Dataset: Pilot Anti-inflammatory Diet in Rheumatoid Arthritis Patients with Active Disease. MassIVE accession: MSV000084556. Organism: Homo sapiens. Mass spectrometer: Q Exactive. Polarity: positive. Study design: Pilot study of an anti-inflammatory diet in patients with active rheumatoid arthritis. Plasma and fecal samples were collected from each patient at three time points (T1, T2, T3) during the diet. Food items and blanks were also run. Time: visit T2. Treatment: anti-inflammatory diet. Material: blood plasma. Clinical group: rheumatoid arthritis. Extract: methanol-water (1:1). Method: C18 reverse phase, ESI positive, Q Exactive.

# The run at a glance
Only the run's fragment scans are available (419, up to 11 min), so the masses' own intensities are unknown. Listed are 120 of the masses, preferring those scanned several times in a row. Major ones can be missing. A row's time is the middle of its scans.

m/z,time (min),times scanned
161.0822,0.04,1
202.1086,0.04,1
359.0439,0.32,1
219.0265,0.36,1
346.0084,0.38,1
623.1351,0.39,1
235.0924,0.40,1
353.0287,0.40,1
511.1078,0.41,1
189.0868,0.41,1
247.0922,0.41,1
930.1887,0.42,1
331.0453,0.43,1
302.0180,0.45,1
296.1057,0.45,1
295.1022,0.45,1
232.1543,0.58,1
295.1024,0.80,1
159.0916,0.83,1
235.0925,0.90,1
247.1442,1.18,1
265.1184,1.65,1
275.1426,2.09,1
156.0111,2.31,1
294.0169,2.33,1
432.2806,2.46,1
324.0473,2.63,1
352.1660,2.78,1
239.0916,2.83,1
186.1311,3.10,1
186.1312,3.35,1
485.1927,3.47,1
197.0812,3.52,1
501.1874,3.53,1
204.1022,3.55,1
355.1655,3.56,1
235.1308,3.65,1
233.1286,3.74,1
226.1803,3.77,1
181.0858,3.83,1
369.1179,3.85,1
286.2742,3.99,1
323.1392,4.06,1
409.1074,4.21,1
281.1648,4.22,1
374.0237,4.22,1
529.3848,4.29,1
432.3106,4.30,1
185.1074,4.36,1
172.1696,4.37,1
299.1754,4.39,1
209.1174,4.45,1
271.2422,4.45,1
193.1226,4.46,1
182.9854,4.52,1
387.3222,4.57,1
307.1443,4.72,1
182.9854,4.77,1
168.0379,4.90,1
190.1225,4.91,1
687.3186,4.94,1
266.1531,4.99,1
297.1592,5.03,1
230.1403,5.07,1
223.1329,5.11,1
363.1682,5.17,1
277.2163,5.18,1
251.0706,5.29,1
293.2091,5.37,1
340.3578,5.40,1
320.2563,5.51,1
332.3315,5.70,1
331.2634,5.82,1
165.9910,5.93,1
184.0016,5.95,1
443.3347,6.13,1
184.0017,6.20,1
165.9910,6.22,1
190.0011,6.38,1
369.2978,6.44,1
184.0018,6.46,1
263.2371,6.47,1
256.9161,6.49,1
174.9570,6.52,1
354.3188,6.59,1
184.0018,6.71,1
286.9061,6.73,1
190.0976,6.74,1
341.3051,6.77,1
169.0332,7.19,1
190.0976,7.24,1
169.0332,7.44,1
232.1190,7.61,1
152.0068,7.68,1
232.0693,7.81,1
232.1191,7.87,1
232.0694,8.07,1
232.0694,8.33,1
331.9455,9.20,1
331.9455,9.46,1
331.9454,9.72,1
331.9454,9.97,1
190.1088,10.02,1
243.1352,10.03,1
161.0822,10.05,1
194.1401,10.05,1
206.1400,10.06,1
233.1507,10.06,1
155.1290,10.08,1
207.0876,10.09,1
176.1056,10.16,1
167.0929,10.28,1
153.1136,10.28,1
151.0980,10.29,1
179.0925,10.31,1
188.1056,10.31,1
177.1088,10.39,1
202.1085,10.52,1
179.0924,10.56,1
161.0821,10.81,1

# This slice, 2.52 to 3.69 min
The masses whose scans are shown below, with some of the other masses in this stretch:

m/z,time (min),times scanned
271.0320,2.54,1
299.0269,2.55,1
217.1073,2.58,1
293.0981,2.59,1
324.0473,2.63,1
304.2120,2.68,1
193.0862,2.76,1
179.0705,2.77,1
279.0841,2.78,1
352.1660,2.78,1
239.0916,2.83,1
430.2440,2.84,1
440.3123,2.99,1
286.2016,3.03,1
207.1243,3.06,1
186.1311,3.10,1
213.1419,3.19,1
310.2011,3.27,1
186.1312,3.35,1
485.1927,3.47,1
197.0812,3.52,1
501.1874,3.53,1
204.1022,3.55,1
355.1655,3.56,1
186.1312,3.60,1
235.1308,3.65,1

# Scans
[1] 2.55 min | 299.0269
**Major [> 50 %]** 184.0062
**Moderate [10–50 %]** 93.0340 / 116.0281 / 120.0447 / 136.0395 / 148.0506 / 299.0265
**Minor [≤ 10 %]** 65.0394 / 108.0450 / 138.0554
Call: Ion C10H11N4O3S2+, likely [M+H]+ of C10H10N4O3S2; structure open.
Structure candidates for C10H10N4O3S2 [M+H]+, most likely first: Cc1nnc(NS(=O)(=O)c2ccc(NC=O)cc2)s1 (in silico) 0.22; not listed 0.78
Peak formulas, by exact mass: 65.0394 = C5H5+; 93.0340 = C6H5O+; 116.0281 = C3H6N3S+; 120.0447 = C7H6NO+; 136.0395 = C7H6NO2+; 138.0554 = C7H8NO2+; 148.0506 = C7H6N3O+; 184.0062 = C7H6NO3S+; 299.0265 = precursor

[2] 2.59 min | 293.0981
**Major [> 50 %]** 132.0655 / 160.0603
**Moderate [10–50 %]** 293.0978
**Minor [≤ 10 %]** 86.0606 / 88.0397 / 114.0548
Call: Neutral formula C10H16N2O8 ([M+H]+); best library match EDTA, SMILES O=C(O)CN(CCN(CC(=O)O)CC(=O)O)CC(=O)O.
Peak formulas, by exact mass: 86.0606 = C4H8NO+; 88.0397 = C3H6NO2+; 114.0548 = C5H8NO2+; 132.0655 = C5H10NO3+; 160.0603 = C6H10NO4+; 293.0978 = precursor

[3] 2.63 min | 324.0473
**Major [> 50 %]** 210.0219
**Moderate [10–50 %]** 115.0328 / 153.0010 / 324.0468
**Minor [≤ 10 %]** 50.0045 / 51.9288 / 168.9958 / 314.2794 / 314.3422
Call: Ion C13H14N3O3S2+, likely [M+H]+ of C13H13N3O3S2; structure open.
Peak formulas, by exact mass: 115.0328 = C4H7N2S+; 153.0010 = C7H5O2S+; 168.9958 = C7H5O3S+; 210.0219 = C9H8NO3S+; 324.0468 = precursor

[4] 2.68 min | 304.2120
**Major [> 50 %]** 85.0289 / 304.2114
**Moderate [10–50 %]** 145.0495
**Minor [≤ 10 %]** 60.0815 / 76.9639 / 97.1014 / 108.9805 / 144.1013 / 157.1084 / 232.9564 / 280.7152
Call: [M+H]+ of CAR 8:0;O, C15H29NO5 (rule-based lipid annotation).
Peak formulas, by exact mass: 60.0815 = C3H10N+; 85.0289 = C4H5O2+; 97.1014 = C7H13+; 144.1013 = C7H14NO2+; 145.0495 = C6H9O4+; 304.2114 = precursor

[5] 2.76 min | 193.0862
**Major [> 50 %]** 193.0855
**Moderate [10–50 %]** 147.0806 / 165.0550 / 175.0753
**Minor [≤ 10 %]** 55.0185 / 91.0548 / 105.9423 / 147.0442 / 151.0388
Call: Ion formula C11H13O3+; adduct and structure open. May be an in-source fragment.
Peak formulas, by exact mass: 55.0185 = C3H3O+; 91.0548 = C7H7+; 147.0442 = C9H7O2+; 147.0806 = C10H11O+; 151.0388 = C8H7O3+; 165.0550 = C9H9O3+; 175.0753 = C11H11O2+; 193.0855 = precursor

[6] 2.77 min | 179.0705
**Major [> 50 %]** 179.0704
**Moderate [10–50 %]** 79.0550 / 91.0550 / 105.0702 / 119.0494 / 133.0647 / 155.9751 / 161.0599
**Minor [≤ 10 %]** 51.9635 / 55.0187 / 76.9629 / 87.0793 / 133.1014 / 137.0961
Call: Ion formula C10H11O3+; adduct and structure open. May be an in-source fragment.
Peak formulas, by exact mass: 55.0187 = C3H3O+; 79.0550 = C6H7+; 91.0550 = C7H7+; 105.0702 = C8H9+; 119.0494 = C8H7O+; 133.0647 = C9H9O+; 161.0599 = C10H9O2+; 179.0704 = precursor

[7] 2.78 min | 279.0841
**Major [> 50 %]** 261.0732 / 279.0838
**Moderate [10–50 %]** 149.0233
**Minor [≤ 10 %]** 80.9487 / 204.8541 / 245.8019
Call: Ion C12H16NaO6+, likely [M+Na]+ of C12H16O6; structure open.
Peak formulas, by exact mass: 149.0233 = C8H5O3+; 261.0732 = C12H14NaO5+; 279.0838 = precursor

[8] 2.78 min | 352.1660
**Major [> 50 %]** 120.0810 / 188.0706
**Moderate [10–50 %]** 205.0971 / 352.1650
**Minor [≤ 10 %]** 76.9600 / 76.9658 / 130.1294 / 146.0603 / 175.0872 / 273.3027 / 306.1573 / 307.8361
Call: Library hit: H-phe-trp-oh; C20H21N3O3; [M+H]+; NC(Cc1ccccc1)C(=O)NC(Cc1c[nH]c2ccccc12)C(=O)O.
Peak formulas, by exact mass: 120.0810 = C8H10N+ phenylalanine immonium; 146.0603 = C9H8NO+; 175.0872 = C10H11N2O+; 188.0706 = C11H10NO2+; 205.0971 = C11H13N2O2+; 352.1650 = precursor

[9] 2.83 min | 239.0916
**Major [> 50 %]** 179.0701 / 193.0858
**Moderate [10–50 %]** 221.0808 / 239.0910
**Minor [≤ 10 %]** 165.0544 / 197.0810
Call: Ion C12H15O5+, likely [M+H]+ of C12H14O5; structure open.
Structure candidates for C12H14O5 [M+H]+, most likely first: 3-carboxy-4-methyl-5-propylene-2-furanpropanoic acid, CC=Cc1oc(CCC(=O)O)c(C(=O)O)c1C 0.40; 3,4-dimethyl-5-carboxyethyl-2-furanacrylic acid, Cc1c(C=CC(=O)O)oc(CCC(=O)O)c1C 0.05; not listed 0.55
Peak formulas, by exact mass: 165.0544 = C9H9O3+; 179.0701 = C10H11O3+; 193.0858 = C11H13O3+; 221.0808 = C12H13O4+; 239.0910 = precursor

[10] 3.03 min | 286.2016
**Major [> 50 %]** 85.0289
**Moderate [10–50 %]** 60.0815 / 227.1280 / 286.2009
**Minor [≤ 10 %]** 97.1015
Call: Ion formula C15H28NO4+; adduct and structure open.
Peak formulas, by exact mass: 60.0815 = C3H10N+; 85.0289 = C4H5O2+; 227.1280 = C12H19O4+; 286.2009 = precursor

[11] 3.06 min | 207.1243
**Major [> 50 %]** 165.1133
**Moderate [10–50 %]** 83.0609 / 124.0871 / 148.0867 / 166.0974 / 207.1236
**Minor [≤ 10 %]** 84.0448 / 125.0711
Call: Ion formula C10H15N4O+; adduct and structure open.
Peak formulas, by exact mass: 83.0609 = C4H7N2+; 84.0448 = C4H6NO+; 124.0871 = C6H10N3+; 125.0711 = C6H9N2O+; 148.0867 = C8H10N3+; 165.1133 = C8H13N4+; 166.0974 = C8H12N3O+; 207.1236 = precursor

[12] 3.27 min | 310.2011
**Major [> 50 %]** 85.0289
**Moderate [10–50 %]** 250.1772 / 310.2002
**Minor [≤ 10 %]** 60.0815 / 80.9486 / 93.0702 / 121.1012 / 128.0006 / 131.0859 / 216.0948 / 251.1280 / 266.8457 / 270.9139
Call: Fragments are those of a acylcarnitine. Mass fits CAR 10:3, C17H27NO4, as [M+H]+. The chain is known only by its carbons and double bonds.
Peak formulas, by exact mass: 60.0815 = C3H10N+; 85.0289 = C4H5O2+; 93.0702 = C7H9+; 121.1012 = C9H13+; 131.0859 = C10H11+; 251.1280 = C14H19O4+; 310.2002 = precursor

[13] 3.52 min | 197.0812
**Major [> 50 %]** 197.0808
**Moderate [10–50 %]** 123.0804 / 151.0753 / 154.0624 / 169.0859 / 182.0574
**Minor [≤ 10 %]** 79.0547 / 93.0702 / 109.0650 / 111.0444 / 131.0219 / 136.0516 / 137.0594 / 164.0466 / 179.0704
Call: Ion C10H13O4+, likely [M+H]+ of C10H12O4; structure open.
Structure candidates for C10H12O4 [M+H]+, most likely first: 2,6-dimethoxy-3,5-dimethylcyclohexa-2,5-diene-1,4-dione, COC1=C(C)C(=O)C(C)=C(OC)C1=O 0.07; Aurantiogliocladin, COC1=C(OC)C(=O)C(C)=C(C)C1=O 0.05; 4,5-dimethoxy-3,6-dimethylcyclohexa-3,5-diene-1,2-dione, COC1=C(C)C(=O)C(=O)C(C)=C1OC 0.04; not listed 0.84
Peak formulas, by exact mass: 79.0547 = C6H7+; 93.0702 = C7H9+; 109.0650 = C7H9O+; 111.0444 = C6H7O2+; 123.0804 = C8H11O+; 136.0516 = C8H8O2+•; 137.0594 = C8H9O2+; 151.0753 = C9H11O2+; 154.0624 = C8H10O3+•; 169.0859 = C9H13O3+; 179.0704 = C10H11O3+; 182.0574 = C9H10O4+•; 197.0808 = precursor

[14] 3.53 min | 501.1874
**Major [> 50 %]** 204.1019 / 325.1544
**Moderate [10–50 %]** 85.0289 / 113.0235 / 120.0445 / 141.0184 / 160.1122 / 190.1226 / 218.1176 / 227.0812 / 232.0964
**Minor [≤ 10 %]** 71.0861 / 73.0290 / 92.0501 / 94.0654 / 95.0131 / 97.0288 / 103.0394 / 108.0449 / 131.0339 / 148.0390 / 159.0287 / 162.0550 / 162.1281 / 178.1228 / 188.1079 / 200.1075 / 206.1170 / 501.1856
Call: Ion C25H29N2O9+, likely [M+H]+ of C25H28N2O9; structure open.
Structure candidates for C25H28N2O9 [M+H]+, most likely first: CCCCC1C(=O)N(c2ccccc2)N(c2ccc(OC3OC(C(=O)O)C(O)C(O)C3O)cc2)C1=O 0.08; CCCCC1(OC2OC(C(=O)O)C(O)C(O)C2O)C(=O)N(c2ccccc2)N(c2ccccc2)C1=O 0.08; not listed 0.84
Peak formulas, by exact mass: 71.0861 = C5H11+; 73.0290 = C3H5O2+; 85.0289 = C4H5O2+; 92.0501 = C6H6N+; 94.0654 = C6H8N+; 95.0131 = C5H3O2+; 108.0449 = C6H6NO+; 113.0235 = C5H5O3+; 120.0445 = C7H6NO+; 131.0339 = C5H7O4+; 141.0184 = C6H5O4+; 148.0390 = C8H6NO2+; 159.0287 = C6H7O5+; 160.1122 = C11H14N+; 162.1281 = C11H16N+; 178.1228 = C11H16NO+; 188.1079 = C12H14NO+; 190.1226 = C12H16NO+; 200.1075 = C13H14NO+; 204.1019 = C12H14NO2+; 206.1170 = C12H16NO2+; 218.1176 = C13H16NO2+; 227.0812 = C13H11N2O2+; 232.0964 = C13H14NO3+; 325.1544 = C19H21N2O3+; 501.1856 = precursor

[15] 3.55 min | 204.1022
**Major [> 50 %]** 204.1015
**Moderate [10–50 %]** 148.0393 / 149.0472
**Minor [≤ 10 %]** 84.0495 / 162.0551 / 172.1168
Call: Ion formula C12H14NO2+; adduct and structure open.
Peak formulas, by exact mass: 148.0393 = C8H6NO2+; 149.0472 = C8H7NO2+•; 162.0551 = C9H8NO2+; 204.1015 = precursor

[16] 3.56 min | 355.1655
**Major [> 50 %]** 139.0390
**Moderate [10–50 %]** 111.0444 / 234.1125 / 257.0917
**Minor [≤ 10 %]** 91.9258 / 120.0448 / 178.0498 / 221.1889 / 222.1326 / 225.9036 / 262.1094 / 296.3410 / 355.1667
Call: Ion formula C20H23N2O4+; adduct and structure open.
Peak formulas, by exact mass: 111.0444 = C6H7O2+; 120.0448 = C7H6NO+; 139.0390 = C7H7O3+; 178.0498 = C9H8NO3+; 234.1125 = C13H16NO3+; 257.0917 = C14H13N2O3+; 355.1667 = precursor

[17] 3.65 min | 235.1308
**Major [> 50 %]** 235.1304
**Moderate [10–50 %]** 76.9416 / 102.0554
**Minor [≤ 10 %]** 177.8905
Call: Ion formula C12H20NaO3+; adduct and structure open. Another ion of the same compound would help confirm this.

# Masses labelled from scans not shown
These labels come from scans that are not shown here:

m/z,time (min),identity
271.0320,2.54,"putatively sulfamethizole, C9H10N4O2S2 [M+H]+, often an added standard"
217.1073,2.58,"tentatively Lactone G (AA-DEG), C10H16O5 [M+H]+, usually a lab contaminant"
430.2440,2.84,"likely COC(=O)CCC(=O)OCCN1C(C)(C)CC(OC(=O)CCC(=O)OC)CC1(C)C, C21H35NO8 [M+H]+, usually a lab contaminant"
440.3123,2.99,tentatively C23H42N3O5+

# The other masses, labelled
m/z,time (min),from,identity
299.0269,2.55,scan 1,probably C10H10N4O3S2 [M+H]+
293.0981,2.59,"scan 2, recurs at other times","putatively EDTA, C10H16N2O8 [M+H]+, usually a lab contaminant (perhaps background, or a peak's tail)"
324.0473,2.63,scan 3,probably C13H13N3O3S2 [M+H]+
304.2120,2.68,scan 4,"CAR 8:0;O, C15H29NO5 [M+H]+"
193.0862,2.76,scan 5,C11H13O3+
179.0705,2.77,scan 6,C10H11O3+
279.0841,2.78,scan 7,probably C12H16O6 [M+Na]+
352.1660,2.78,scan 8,"putatively H-phe-trp-oh, C20H21N3O3 [M+H]+"
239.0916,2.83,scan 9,probably C12H14O5 [M+H]+
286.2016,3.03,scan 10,C15H28NO4+
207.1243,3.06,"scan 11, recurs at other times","C10H15N4O+ (perhaps background, or a peak's tail)"
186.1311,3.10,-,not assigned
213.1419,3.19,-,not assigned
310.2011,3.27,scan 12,"CAR 10:3, C17H27NO4 [M+H]+"
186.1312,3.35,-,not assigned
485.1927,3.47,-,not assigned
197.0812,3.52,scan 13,probably C10H12O4 [M+H]+
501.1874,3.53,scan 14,probably C25H28N2O9 [M+H]+
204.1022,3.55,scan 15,C12H14NO2+
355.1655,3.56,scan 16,C20H23N2O4+
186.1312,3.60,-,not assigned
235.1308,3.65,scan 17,probably C12H20NaO3+